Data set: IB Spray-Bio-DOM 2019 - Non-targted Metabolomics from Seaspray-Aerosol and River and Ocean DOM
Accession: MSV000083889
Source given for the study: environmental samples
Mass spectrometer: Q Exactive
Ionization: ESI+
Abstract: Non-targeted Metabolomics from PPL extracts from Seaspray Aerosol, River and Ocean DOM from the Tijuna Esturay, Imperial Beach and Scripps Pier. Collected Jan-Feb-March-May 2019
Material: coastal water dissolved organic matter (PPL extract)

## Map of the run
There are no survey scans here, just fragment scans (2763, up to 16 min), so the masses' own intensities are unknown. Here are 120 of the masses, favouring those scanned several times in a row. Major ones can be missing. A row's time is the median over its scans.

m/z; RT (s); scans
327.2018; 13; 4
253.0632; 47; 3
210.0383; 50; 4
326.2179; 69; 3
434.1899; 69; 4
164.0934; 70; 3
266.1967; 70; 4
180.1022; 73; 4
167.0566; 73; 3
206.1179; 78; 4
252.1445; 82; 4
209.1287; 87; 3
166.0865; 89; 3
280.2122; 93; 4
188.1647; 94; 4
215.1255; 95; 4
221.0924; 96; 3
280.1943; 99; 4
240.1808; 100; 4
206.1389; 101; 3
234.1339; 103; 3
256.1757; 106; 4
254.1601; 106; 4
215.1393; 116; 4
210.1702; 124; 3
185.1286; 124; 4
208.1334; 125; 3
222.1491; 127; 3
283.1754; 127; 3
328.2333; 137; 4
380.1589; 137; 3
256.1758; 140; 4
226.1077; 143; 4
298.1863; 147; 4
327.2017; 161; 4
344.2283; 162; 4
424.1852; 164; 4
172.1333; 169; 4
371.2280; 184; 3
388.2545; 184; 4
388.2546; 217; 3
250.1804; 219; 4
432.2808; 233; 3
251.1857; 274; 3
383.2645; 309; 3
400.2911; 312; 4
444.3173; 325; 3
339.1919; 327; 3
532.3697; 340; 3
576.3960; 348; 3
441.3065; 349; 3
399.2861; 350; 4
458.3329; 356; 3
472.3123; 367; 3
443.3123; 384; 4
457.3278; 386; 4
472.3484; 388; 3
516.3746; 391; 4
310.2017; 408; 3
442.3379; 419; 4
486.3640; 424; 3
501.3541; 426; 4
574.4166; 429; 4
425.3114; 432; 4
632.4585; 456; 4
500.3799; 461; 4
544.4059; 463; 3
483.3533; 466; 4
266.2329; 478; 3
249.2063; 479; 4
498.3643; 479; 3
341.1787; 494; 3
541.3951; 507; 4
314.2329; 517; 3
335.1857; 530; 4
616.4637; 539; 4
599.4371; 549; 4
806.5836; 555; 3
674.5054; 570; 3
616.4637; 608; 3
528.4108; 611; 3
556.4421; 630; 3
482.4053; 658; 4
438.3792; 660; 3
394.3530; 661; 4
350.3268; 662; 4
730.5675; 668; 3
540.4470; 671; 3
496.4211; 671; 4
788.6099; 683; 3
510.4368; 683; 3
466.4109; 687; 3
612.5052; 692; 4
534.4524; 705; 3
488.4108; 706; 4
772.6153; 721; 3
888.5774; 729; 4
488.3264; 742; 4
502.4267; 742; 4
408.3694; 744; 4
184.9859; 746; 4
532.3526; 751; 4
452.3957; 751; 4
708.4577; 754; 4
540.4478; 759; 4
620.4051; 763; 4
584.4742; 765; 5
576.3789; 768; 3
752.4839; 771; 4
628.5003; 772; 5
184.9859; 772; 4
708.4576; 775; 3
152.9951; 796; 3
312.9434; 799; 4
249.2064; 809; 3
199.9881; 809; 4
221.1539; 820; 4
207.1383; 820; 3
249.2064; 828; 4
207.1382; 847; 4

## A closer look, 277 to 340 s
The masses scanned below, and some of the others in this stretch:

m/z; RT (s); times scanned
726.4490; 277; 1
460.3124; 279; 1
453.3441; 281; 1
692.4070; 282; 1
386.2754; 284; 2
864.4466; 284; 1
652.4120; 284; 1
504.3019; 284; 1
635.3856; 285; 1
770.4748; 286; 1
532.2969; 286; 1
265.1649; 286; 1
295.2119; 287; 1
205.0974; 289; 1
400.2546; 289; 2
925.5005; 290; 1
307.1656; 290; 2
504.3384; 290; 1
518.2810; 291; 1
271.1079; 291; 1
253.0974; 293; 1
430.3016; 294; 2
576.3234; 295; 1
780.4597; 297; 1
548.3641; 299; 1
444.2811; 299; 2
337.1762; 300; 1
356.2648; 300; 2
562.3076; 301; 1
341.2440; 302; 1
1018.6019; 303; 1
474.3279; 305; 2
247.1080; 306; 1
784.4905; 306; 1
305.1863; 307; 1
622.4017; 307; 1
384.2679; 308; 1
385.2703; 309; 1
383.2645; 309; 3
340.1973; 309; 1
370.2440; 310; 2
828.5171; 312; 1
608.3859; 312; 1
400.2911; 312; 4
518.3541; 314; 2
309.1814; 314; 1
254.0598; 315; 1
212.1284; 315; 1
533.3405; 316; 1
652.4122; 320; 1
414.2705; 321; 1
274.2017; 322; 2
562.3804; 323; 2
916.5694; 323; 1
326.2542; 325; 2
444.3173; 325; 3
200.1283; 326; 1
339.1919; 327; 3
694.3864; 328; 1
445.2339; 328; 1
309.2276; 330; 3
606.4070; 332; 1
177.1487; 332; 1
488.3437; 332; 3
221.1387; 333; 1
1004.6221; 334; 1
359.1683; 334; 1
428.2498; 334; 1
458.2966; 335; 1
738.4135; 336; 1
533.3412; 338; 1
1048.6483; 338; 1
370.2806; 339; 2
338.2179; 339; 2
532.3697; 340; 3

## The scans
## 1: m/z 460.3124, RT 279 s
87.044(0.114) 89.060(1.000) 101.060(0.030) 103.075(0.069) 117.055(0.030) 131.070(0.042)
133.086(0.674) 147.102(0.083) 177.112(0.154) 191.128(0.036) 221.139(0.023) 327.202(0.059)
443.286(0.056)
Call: Likely formula C20H42O10 ([M+NH4]+, ion C20H46NO10+). (p = 0.97). Likely class: Organooxygen compounds.
Peak assignments: 443.286: C20H43O10+ (NH3 lost); 327.202: C14H31O8+; 177.112: C8H17O4+; 147.102: C7H15O3+; 131.070: C6H11O3+; 103.075: C5H11O2+; 89.060: C4H9O2+; 87.044: C4H7O2+

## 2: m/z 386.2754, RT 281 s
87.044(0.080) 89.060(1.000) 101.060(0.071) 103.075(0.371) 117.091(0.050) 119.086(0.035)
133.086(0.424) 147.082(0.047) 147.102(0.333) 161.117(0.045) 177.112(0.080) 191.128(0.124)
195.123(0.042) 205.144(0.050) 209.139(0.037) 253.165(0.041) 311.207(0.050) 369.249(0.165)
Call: Likely formula C17H36O8 ([M+NH4]+, ion C17H40NO8+). (p = 0.95). Likely class: Organooxygen compounds.
Peak assignments: 369.249: C17H37O8+ (NH3 lost); 311.207: C14H31O7+ (C3H9NO lost); 253.165: C11H25O6+; 205.144: C10H21O4+; 195.123: C8H19O5+; 191.128: C9H19O4+; 177.112: C8H17O4+; 161.117: C8H17O3+; 147.102: C7H15O3+; 117.091: C6H13O2+; 103.075: C5H11O2+; 101.060: C5H9O2+; 89.060: C4H9O2+; 87.044: C4H7O2+

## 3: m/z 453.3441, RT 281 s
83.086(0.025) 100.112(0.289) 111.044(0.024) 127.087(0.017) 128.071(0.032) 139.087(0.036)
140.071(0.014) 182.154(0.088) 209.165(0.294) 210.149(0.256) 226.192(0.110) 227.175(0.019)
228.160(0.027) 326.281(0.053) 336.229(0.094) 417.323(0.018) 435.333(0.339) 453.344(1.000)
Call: Ion formula C24H45N4O4+; adduct and structure open. (p = 1.00). Likely class: Lactams.
Peak assignments: 453.344: precursor; 435.333: C24H43N4O3+ (H2O lost); 417.323: C24H41N4O2+ (2 H2O lost); 336.229: C18H30N3O3+; 326.281: C18H36N3O2+; 228.160: C12H22NO3+; 227.175: C12H23N2O2+; 226.192: C12H24N3O+; 210.149: C12H20NO2+; 209.165: C12H21N2O+; 182.154: C11H20NO+; 140.071: C7H10NO2+; 139.087: C7H11N2O+; 128.071: C6H10NO2+; 127.087: C6H11N2O+; 111.044: C6H7O2+; 100.112: C6H14N+; 83.086: C6H11+

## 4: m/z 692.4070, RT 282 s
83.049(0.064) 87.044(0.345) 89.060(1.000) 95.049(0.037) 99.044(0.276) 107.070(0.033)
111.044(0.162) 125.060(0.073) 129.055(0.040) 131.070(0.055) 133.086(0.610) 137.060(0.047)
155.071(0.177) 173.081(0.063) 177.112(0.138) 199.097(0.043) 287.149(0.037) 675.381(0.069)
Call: Likely formula C30H58O16 ([M+NH4]+, ion C30H62NO16+). (p = 0.98).
Peak assignments: 675.381: C30H59O16+ (NH3 lost); 199.097: C10H15O4+; 177.112: C8H17O4+; 173.081: C8H13O4+; 155.071: C8H11O3+; 137.060: C8H9O2+; 131.070: C6H11O3+; 129.055: C6H9O3+; 125.060: C7H9O2+; 111.044: C6H7O2+; 99.044: C5H7O2+; 89.060: C4H9O2+; 87.044: C4H7O2+; 83.049: C5H7O+

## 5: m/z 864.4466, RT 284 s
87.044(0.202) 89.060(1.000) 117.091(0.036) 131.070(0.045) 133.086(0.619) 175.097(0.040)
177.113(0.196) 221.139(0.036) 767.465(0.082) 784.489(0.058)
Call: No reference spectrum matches. No formula scored well. Small ions: 89.060 C4H9O2+, 87.044 C4H7O2+. Possible markers: 89.060 (polyethylene glycol unit).

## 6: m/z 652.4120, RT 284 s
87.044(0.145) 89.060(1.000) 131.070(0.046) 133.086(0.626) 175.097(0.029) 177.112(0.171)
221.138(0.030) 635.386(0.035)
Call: Formula C28H58O15, ion [M+NH4]+. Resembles HO-PEG14-OH (OCCOCCOCCOCCOCCOCCOCCOCCOCCOCCOCCOCCOCCOCCO) but not peak for peak; possibly an isomer.
Peak assignments: 635.386: C28H59O15+ (NH3 lost); 221.138: C10H21O5+; 177.112: C8H17O4+; 175.097: C8H15O4+; 131.070: C6H11O3+; 89.060: C4H9O2+; 87.044: C4H7O2+

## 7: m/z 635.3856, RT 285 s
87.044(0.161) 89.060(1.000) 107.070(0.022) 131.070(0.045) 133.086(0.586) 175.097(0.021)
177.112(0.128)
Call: Appears at about the same time as scan 6, and the two masses fit one molecule, C28H58O15, as [M+NH4]+ there and [M+H]+ here. [M+H]+ of C28H58O15, probably HO-PEG14-OH, OCCOCCOCCOCCOCCOCCOCCOCCOCCOCCOCCOCCOCCOCCO. (p = 0.83). Likely class: Organooxygen compounds.
Peak assignments: 177.112: C8H17O4+ from *CCOCCOCCOCCO; 131.070: C6H11O3+; 89.060: C4H9O2+ from *CCOCCO; 87.044: C4H7O2+
Ranked candidates for C28H58O15 [M+H]+: HO-PEG14-OH, OCCOCCOCCOCCOCCOCCOCCOCCOCCOCCOCCOCCOCCOCCO (83%); other (17%)

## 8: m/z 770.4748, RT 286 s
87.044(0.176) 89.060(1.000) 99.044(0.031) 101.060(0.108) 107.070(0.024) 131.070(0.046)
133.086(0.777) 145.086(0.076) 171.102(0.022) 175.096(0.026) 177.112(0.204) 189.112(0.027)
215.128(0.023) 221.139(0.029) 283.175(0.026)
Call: Likely formula C33H68O18 ([M+NH4]+, ion C33H72NO18+). (p = 0.90).
Peak assignments: 177.112: C8H17O4+; 145.086: C7H13O3+; 131.070: C6H11O3+; 101.060: C5H9O2+; 89.060: C4H9O2+; 87.044: C4H7O2+
Ranked candidates for C33H68O18 [M+NH4]+: OCCOCCOCCOCCOCCOCC(COCCOCCOCCOCCOCCO)OCCOCCOCCOCCOCCO (13%); other (87%)

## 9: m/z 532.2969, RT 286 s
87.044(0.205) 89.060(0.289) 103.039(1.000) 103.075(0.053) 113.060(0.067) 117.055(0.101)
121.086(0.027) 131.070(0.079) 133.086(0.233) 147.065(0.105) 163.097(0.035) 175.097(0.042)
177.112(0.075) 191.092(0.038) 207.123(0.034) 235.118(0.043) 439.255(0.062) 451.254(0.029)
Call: Likely formula C22H42O13 ([M+NH4]+, ion C22H46NO13+). (p = 0.96). Likely class: Carboxylic acids and derivatives.
Peak assignments: 439.255: C20H39O10+ (C2H7NO3 lost); 235.118: C10H19O6+; 177.112: C8H17O4+; 175.097: C8H15O4+; 147.065: C6H11O4+; 131.070: C6H11O3+; 117.055: C5H9O3+; 113.060: C6H9O2+; 103.075: C5H11O2+; 103.039: C4H7O3+; 89.060: C4H9O2+; 87.044: C4H7O2+
Ranked candidates for C22H42O13 [M+NH4]+: COC(=O)CCOCCOCCOCCOCCOCCOCCOCCOCCOCC(=O)O (15%); O=CCOCCOCCOCCOCCOCCOCCOCCOCCOCCOCC(=O)O (15%); COC(=O)COCCOCCOCCOCCOCCOCCOCCOCCOCC(=O)OC (6%); CC(=O)OCCOCCOCCOCCOCCOCCOCCOCCOCCOCC(=O)O (6%); other (58%)

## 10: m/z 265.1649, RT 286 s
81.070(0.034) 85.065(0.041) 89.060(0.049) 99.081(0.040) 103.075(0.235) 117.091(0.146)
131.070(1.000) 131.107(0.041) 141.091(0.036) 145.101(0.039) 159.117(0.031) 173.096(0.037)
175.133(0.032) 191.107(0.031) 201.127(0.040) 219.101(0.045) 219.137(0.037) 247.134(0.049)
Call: Likely formula C12H24O6 ([M+H]+, ion C12H25O6+). (p = 0.92).
Peak assignments: 131.107: C7H15O2+; 131.070: C6H11O3+; 117.091: C6H13O2+; 103.075: C5H11O2+; 99.081: C6H11O+; 89.060: C4H9O2+; 85.065: C5H9O+
Ranked candidates for C12H24O6 [M+H]+: 2-[2-(2-hydroxypropoxy)propoxy]propyl 2-hydroxypropanoate, CC(O)COC(C)COC(C)COC(=O)C(C)O (10%); CC(O)COC(C)COC(C)COC(C)C(=O)O (in silico) (5%); other (85%)

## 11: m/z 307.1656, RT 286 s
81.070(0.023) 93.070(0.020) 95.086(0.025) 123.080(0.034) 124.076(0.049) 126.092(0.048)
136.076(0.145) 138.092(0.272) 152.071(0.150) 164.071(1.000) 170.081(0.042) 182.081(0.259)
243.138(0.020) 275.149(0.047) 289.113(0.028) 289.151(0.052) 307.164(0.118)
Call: Ion formula C16H23N2O4+; adduct and structure open. (p = 0.99).
Peak assignments: 307.164: precursor; 182.081: C9H12NO3+; 170.081: C8H12NO3+; 164.071: C9H10NO2+; 152.071: C8H10NO2+; 138.092: C8H12NO+; 136.076: C8H10NO+; 126.092: C7H12NO+; 124.076: C7H10NO+

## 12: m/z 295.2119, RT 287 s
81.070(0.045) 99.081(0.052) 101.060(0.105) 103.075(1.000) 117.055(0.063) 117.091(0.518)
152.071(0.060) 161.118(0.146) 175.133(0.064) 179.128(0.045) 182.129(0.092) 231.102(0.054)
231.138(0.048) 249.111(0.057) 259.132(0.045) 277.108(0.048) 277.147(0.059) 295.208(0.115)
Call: Likely formula C14H30O6 ([M+H]+, ion C14H31O6+). (p = 0.93).
Peak assignments: 179.128: C8H19O4+; 175.133: C9H19O3+; 161.118: C8H17O3+; 117.091: C6H13O2+; 117.055: C5H9O3+; 103.075: C5H11O2+; 101.060: C5H9O2+; 99.081: C6H11O+; 81.070: C6H9+

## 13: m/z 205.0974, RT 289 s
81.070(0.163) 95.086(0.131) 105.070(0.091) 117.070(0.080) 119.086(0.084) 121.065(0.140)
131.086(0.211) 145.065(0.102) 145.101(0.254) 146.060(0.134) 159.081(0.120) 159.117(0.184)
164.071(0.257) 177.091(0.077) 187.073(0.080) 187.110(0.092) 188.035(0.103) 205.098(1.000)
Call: Ion formula probably C11H13N2O2+. (p = 0.90).
Peak assignments: 205.098: precursor; 164.071: C9H10NO2+ (C2H3N lost); 146.060: C9H8NO+ (C2H5NO lost); 145.065: C10H9O+ (CH4N2O lost); 131.086: C10H11+ (CH2N2O2 lost); 121.065: C8H9O+ (C3H4N2O lost); 119.086: C9H11+ (C2H2N2O2 lost); 117.070: C9H9+ (C2H4N2O2 lost); 105.070: C8H9+; 95.086: C7H11+; 81.070: C6H9+

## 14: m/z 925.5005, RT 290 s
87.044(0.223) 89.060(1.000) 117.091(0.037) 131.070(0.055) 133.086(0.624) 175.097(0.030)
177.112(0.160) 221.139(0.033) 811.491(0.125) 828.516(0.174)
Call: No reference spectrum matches. No formula scored well. Small ions: 131.070 C6H11O3+, 89.060 C4H9O2+, 87.044 C4H7O2+. Possible markers: 89.060 (polyethylene glycol unit).

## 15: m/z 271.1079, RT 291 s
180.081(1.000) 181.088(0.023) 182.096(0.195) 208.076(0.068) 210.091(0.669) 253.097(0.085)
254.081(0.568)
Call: Neutral formula C15H14N2O3 ([M+H]+); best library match 10,11-Dihydro-10,11-dihydroxycarbamazepine, SMILES NC(=O)N1c2ccccc2C(O)C(O)c2ccccc21.
Peak assignments: 254.081: C15H12NO3+ (NH3 lost); 253.097: C15H13N2O2+ (H2O lost); 210.091: C14H12NO+ (CH3NO2 lost); 208.076: C14H10NO+ (CH5NO2 lost); 182.096: C13H12N+ (C2H3NO3 lost); 180.081: C13H10N+ (C2H5NO3 lost)

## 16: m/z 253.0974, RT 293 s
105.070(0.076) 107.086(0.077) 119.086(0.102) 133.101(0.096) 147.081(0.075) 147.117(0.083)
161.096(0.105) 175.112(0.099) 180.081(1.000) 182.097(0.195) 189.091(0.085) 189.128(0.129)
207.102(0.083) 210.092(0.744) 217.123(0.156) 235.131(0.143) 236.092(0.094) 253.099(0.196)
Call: Elutes with scan 15, and the two masses fit one molecule, C15H14N2O3, as [M+H]+ there and [M+H-H2O]+ here. The ion is then C15H13N2O2+.
Peak assignments: 253.099: precursor; 210.092: C14H12NO+ (HNCO lost); 182.097: C13H12N+ (C2HNO2 lost); 180.081: C13H10N+ (C2H3NO2 lost); 105.070: C8H9+
Ranked candidates for C15H12N2O2 [M+H]+: Oxcarbazepine, NC(=O)N1c2ccccc2CC(=O)c2ccccc21 (21%); Carbamazepine-10,11-epoxide, NC(=O)N1c2ccccc2C2OC2c2ccccc21 (7%); NC(=O)N1C2=CC3OC3C=C2C=Cc2ccccc21 (5%); other (67%)

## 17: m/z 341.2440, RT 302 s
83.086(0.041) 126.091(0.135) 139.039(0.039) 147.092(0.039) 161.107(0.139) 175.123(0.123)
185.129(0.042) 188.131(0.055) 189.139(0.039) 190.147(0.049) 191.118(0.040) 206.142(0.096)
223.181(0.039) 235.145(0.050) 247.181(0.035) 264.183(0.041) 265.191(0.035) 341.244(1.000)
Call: Likely formula C18H32N2O4 ([M+H]+, ion C18H33N2O4+). (p = 0.76).
Peak assignments: 341.244: precursor; 265.191: C15H25N2O2+ (C3H8O2 lost); 264.183: C15H24N2O2+•; 247.181: C15H23N2O+; 223.181: C13H23N2O+; 206.142: C12H18N2O+•; 190.147: C12H18N2+•; 185.129: C9H17N2O2+; 175.123: C11H15N2+; 161.107: C10H13N2+; 147.092: C9H11N2+; 139.039: C7H7O3+; 126.091: C7H12NO+; 83.086: C6H11+
Ranked candidates for C18H32N2O4 [M+H]+: CC(O)CN(CC(C)O)c1cccc(N(CC(C)O)CC(C)O)c1 (29%); CC(O)CN(CC(C)O)c1ccc(N(CC(C)O)CC(C)O)cc1 (5%); other (66%)

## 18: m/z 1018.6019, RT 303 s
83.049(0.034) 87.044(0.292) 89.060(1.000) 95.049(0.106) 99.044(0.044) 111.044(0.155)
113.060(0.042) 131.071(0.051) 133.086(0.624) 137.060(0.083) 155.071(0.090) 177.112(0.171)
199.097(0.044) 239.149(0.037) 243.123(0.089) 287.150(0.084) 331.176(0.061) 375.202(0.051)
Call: Likely formula C22H44O12 ([2M+NH4]+, ion C44H92NO24+). (p = 0.91). Likely class: Carboxylic acids and derivatives. Another ion of the same compound would help confirm this.
Peak assignments: 375.202: C18H31O8+; 331.176: C16H27O7+; 287.150: C14H23O6+; 243.123: C12H19O5+; 199.097: C10H15O4+; 177.112: C8H17O4+; 155.071: C8H11O3+; 137.060: C8H9O2+; 131.071: C6H11O3+; 113.060: C6H9O2+; 111.044: C6H7O2+; 99.044: C5H7O2+; 95.049: C6H7O+; 89.060: C4H9O2+; 87.044: C4H7O2+

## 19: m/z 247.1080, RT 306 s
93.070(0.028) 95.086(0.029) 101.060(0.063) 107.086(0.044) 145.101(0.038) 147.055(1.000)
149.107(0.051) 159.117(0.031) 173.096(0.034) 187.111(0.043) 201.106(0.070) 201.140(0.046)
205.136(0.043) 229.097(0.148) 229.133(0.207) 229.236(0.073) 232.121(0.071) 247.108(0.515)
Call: Likely formula C13H14N2O3 ([M+H]+, ion C13H15N2O3+). (p = 0.90).
Peak assignments: 247.108: precursor; 229.097: C13H13N2O2+ (H2O lost); 149.107: C9H13N2+ (C4H2O3 lost); 147.055: C8H7N2O+; 107.086: C8H11+; 101.060: C5H9O2+

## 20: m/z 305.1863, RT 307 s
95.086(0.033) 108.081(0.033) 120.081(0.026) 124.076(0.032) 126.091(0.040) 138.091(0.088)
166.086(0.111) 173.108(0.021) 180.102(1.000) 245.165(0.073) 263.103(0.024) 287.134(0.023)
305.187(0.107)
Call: Ion formula C17H25N2O3+; adduct and structure open. (p = 0.98).
Peak assignments: 305.187: precursor; 245.165: C15H21N2O+ (C2H4O2 lost); 180.102: C10H14NO2+; 166.086: C9H12NO2+; 138.091: C8H12NO+; 126.091: C7H12NO+

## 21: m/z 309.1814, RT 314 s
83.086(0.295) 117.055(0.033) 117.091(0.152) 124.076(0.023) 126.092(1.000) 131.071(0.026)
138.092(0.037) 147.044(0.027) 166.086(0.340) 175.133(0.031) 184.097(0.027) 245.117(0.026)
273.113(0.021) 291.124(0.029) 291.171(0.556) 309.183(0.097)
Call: Ion formula C16H25N2O4+; adduct and structure open. (p = 0.95).
Peak assignments: 309.183: precursor; 291.171: C16H23N2O3+ (H2O lost); 166.086: C9H12NO2+; 126.092: C7H12NO+; 117.091: C6H13O2+; 83.086: C6H11+

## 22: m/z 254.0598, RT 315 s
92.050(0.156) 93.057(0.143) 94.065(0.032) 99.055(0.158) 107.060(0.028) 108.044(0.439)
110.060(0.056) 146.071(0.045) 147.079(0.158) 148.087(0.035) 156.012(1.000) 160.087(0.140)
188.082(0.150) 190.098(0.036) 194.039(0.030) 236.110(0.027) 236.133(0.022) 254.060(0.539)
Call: Likely formula C10H11N3O3S ([M+H]+, ion C10H12N3O3S+). (p = 1.00).
Peak assignments: 254.060: precursor; 188.082: C10H10N3O+ (H2O2S lost); 160.087: C9H10N3+ (CH2O3S lost); 156.012: C6H6NO2S+ (C4H6N2O lost); 147.079: C8H9N3+•; 146.071: C8H8N3+; 110.060: C6H8NO+; 108.044: C6H6NO+; 99.055: C4H7N2O+; 93.057: C6H7N+•; 92.050: C6H6N+

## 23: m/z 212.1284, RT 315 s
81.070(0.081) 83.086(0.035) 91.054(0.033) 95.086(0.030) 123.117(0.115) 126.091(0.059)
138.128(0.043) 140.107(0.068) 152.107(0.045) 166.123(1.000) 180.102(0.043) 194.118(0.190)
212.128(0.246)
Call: Ion formula C11H18NO3+; adduct and structure open. (p = 1.00).
Peak assignments: 212.128: precursor; 194.118: C11H16NO2+ (H2O lost); 180.102: C10H14NO2+ (CH4O lost); 166.123: C10H16NO+ (CH2O2 lost); 152.107: C9H14NO+ (C2H4O2 lost); 140.107: C8H14NO+ (C3H4O2 lost); 138.128: C9H16N+ (C2H2O3 lost); 126.091: C7H12NO+ (C4H6O2 lost); 123.117: C9H15+ (C2H3NO3 lost); 81.070: C6H9+

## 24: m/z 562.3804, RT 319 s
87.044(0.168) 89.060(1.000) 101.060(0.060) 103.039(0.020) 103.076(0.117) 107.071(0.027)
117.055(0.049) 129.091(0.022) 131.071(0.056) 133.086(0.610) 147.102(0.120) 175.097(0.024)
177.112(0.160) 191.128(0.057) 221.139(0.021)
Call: Likely formula C25H52O12 ([M+NH4]+, ion C25H56NO12+). (p = 0.98).
Peak assignments: 191.128: C9H19O4+; 177.112: C8H17O4+; 147.102: C7H15O3+; 131.071: C6H11O3+; 117.055: C5H9O3+; 103.076: C5H11O2+; 101.060: C5H9O2+; 89.060: C4H9O2+; 87.044: C4H7O2+
Ranked candidates for C25H52O12 [M+NH4]+: CC(C)OCCOCCOCCOCCOCCOCCOCCOCCOCCOCCOCCO (6%); CCOCCOCCOCCOCCOCCOCCOCCOCCOCCOCCOCCOC (5%); CC(COCCOCCOCCOCCOCCO)OCC(C)OCC(C)OCCOCCOCCO (in silico) (4%); other (85%)

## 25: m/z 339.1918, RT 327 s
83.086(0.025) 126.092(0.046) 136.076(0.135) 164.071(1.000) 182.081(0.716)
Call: Formula C17H26N2O5 ([M+H]+), rings plus double bonds: 6. No structure assigned.
Peak assignments: 182.081: C9H12NO3+; 164.071: C9H10NO2+; 136.076: C8H10NO+; 126.092: C7H12NO+

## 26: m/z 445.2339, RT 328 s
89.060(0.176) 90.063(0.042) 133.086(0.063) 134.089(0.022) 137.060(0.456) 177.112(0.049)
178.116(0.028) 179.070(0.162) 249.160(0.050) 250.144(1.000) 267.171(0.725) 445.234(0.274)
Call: Likely formula C24H32N2O6 ([M+H]+, ion C24H33N2O6+). (p = 0.97).
Peak assignments: 445.234: precursor; 267.171: C14H23N2O3+; 250.144: C14H20NO3+; 249.160: C14H21N2O2+; 179.070: C10H11O3+; 137.060: C8H9O2+
Ranked candidates for C24H32N2O6 [M+H]+: JBIR-94, COc1cc(CCC(=O)NCCCCNC(=O)CCc2ccc(O)c(OC)c2)ccc1O (50%); COc1ccc(CCC(=O)NCCCCNC(=O)CCc2ccc(OC)c(O)c2)cc1O (in silico) (5%); other (45%)

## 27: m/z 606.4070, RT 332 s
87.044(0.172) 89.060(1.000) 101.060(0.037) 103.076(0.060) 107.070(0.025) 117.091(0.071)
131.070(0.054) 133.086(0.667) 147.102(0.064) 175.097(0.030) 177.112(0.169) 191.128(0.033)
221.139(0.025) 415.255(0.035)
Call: Likely formula C27H56O13 ([M+NH4]+, ion C27H60NO13+). (p = 0.99). Likely class: Organooxygen compounds.
Peak assignments: 177.112: C8H17O4+; 147.102: C7H15O3+; 131.070: C6H11O3+; 117.091: C6H13O2+; 103.076: C5H11O2+; 89.060: C4H9O2+; 87.044: C4H7O2+

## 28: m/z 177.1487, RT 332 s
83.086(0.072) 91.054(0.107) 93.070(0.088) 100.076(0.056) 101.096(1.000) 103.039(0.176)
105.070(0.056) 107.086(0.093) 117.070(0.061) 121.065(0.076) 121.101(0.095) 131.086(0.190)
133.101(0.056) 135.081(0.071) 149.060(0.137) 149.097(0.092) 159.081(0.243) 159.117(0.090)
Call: Likely formula C9H20O3 ([M+H]+, ion C9H21O3+). (p = 0.91). Likely class: Organooxygen compounds.
Peak assignments: 107.086: C8H11+; 101.096: C6H13O+ (C3H8O2 lost); 93.070: C7H9+; 83.086: C6H11+

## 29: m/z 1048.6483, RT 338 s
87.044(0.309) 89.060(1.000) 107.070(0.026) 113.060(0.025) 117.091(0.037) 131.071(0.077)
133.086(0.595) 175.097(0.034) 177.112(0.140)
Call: [M+NH4]+ of C46H94O24; best candidate, uncertain: OCCOCCOCCOCCOCCOCCOCCOCCOCCOCCOCCOCCOCCOCCOCCOCCOCCOCCOCCOCCOCCOCCOCCO. (p = 0.67).
Peak assignments: 177.112: C8H17O4+; 131.071: C6H11O3+; 89.060: C4H9O2+; 87.044: C4H7O2+
Ranked candidates for C46H94O24 [M+NH4]+: OCCOCCOCCOCCOCCOCCOCCOCCOCCOCCOCCOCCOCCOCCOCCOCCOCCOCCOCCOCCOCCOCCOCCO (67%); other (33%)

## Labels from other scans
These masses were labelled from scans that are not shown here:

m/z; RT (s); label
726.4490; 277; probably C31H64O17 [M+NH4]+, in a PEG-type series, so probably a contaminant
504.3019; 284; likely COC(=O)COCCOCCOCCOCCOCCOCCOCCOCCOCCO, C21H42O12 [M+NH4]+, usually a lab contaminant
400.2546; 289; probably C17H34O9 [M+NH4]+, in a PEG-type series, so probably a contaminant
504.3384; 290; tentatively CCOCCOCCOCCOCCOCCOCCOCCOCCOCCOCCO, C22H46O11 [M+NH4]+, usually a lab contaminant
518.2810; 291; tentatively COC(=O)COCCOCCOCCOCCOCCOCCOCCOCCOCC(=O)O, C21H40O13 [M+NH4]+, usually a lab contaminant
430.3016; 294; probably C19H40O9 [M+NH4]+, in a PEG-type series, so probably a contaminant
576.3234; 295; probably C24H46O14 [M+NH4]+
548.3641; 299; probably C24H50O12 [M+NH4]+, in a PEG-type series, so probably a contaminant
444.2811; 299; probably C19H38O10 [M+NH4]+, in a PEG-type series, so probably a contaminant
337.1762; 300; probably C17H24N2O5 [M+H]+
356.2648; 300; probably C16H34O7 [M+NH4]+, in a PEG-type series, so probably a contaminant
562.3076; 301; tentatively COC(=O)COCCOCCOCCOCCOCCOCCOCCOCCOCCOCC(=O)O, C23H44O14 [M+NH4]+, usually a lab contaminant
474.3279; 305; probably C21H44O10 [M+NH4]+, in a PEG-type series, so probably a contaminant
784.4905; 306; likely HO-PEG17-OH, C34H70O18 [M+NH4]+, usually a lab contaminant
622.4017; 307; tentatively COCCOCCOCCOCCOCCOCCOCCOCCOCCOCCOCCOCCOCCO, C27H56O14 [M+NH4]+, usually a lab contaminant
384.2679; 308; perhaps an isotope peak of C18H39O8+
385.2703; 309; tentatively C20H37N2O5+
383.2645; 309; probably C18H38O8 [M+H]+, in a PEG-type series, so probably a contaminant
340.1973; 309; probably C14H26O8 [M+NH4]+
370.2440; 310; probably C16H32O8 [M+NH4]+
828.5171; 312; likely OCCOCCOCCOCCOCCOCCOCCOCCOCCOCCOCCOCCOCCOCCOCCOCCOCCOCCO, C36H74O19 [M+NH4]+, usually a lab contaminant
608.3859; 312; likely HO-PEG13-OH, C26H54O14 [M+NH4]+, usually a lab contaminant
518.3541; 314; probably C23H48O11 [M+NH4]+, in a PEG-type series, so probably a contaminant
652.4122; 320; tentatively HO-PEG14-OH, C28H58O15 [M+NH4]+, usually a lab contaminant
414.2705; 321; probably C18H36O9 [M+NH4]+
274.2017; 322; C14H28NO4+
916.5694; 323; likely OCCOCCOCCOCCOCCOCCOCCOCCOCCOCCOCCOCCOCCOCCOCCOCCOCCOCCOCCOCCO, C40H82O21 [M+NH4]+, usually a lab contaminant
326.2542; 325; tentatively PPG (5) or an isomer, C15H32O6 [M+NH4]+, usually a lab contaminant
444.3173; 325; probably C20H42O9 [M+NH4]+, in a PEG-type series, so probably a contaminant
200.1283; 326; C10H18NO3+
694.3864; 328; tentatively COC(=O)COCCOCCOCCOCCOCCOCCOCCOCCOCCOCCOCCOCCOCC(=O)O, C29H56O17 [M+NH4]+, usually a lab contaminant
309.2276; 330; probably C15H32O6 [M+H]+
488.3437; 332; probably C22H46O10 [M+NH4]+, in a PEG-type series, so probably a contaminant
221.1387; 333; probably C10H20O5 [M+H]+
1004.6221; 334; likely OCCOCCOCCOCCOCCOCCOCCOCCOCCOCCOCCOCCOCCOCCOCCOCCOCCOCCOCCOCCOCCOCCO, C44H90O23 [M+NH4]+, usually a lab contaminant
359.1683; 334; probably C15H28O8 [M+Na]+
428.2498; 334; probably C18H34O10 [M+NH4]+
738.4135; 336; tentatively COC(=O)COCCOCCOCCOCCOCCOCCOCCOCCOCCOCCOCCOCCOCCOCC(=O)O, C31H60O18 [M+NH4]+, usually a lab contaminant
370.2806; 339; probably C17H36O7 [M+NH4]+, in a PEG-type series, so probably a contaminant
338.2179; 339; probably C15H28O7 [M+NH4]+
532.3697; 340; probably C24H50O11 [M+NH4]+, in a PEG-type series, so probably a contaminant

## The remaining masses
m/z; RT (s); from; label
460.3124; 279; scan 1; probably C20H42O10 [M+NH4]+, in a PEG-type series, so probably a contaminant
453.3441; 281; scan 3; C24H45N4O4+
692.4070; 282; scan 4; probably C30H58O16 [M+NH4]+, in a PEG-type series, so probably a contaminant
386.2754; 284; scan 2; probably C17H36O8 [M+NH4]+, in a PEG-type series, so probably a contaminant
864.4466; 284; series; likely a PEG-type polymer or detergent, one of a series 44.026 Da apart in neutral mass
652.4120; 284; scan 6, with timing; probably [M+NH4]+ of the molecule that gives 635.3856 (likely HO-PEG14-OH), usually a lab contaminant
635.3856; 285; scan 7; likely HO-PEG14-OH, C28H58O15 [M+H]+, usually a lab contaminant
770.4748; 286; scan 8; probably C33H68O18 [M+NH4]+, in a PEG-type series, so probably a contaminant
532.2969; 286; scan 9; probably C22H42O13 [M+NH4]+
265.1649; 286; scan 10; probably C12H24O6 [M+H]+
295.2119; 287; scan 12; probably C14H30O6 [M+H]+, in a PEG-type series, so probably a contaminant
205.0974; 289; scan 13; tentatively C11H13N2O2+
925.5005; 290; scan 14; no label
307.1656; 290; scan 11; C16H23N2O4+
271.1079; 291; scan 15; putatively 10,11-Dihydro-10,11-dihydroxycarbamazepine, C15H14N2O3 [M+H]+
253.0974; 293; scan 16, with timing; probably [M+H-H2O]+ of the molecule that gives 271.1079 (putatively 10,11-Dihydro-10,11-dihydroxycarbamazepine)
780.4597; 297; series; likely a PEG-type polymer or detergent, one of a series 44.026 Da apart in neutral mass
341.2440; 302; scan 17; probably C18H32N2O4 [M+H]+
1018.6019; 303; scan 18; probably C22H44O12 [2M+NH4]+
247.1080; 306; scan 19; probably C13H14N2O3 [M+H]+
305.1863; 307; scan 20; C17H25N2O3+
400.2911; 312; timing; probably [M+NH4]+ of the molecule that gives 383.2645 (C18H38O8), in a PEG-type series, so probably a contaminant
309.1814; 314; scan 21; C16H25N2O4+
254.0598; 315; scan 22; probably C10H11N3O3S [M+H]+
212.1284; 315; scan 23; C11H18NO3+
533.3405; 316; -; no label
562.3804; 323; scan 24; probably C25H52O12 [M+NH4]+, in a PEG-type series, so probably a contaminant
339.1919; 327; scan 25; probably C17H26N2O5 [M+H]+
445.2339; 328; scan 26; probably C24H32N2O6 [M+H]+
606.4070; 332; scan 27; probably C27H56O13 [M+NH4]+, in a PEG-type series, so probably a contaminant
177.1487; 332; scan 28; probably C9H20O3 [M+H]+
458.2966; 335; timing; probably [2M+NH4]+ of the molecule that gives 221.1387 (C10H20O5)
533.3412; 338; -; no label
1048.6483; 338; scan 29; tentatively OCCOCCOCCOCCOCCOCCOCCOCCOCCOCCOCCOCCOCCOCCOCCOCCOCCOCCOCCOCCOCCOCCOCCO, C46H94O24 [M+NH4]+, usually a lab contaminant

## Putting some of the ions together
- At 285 s, 2 masses probably come from one molecule, likely HO-PEG14-OH (C28H58O15), usually a lab contaminant: 635.3856 [M+H]+ and 652.4120 [M+NH4]+.
- At 291 s, 2 masses probably come from one molecule, putatively 10,11-Dihydro-10,11-dihydroxycarbamazepine (C15H14N2O3): 271.1079 [M+H]+ and 253.0974 [M+H-H2O]+.
- At 309 s, 2 masses probably come from one molecule, C18H38O8, in a PEG-type series, so probably a contaminant: 383.2645 [M+H]+ and 400.2911 [M+NH4]+.
- At 333 s, 2 masses probably come from one molecule, C10H20O5: 221.1387 [M+H]+ and 458.2966 [2M+NH4]+.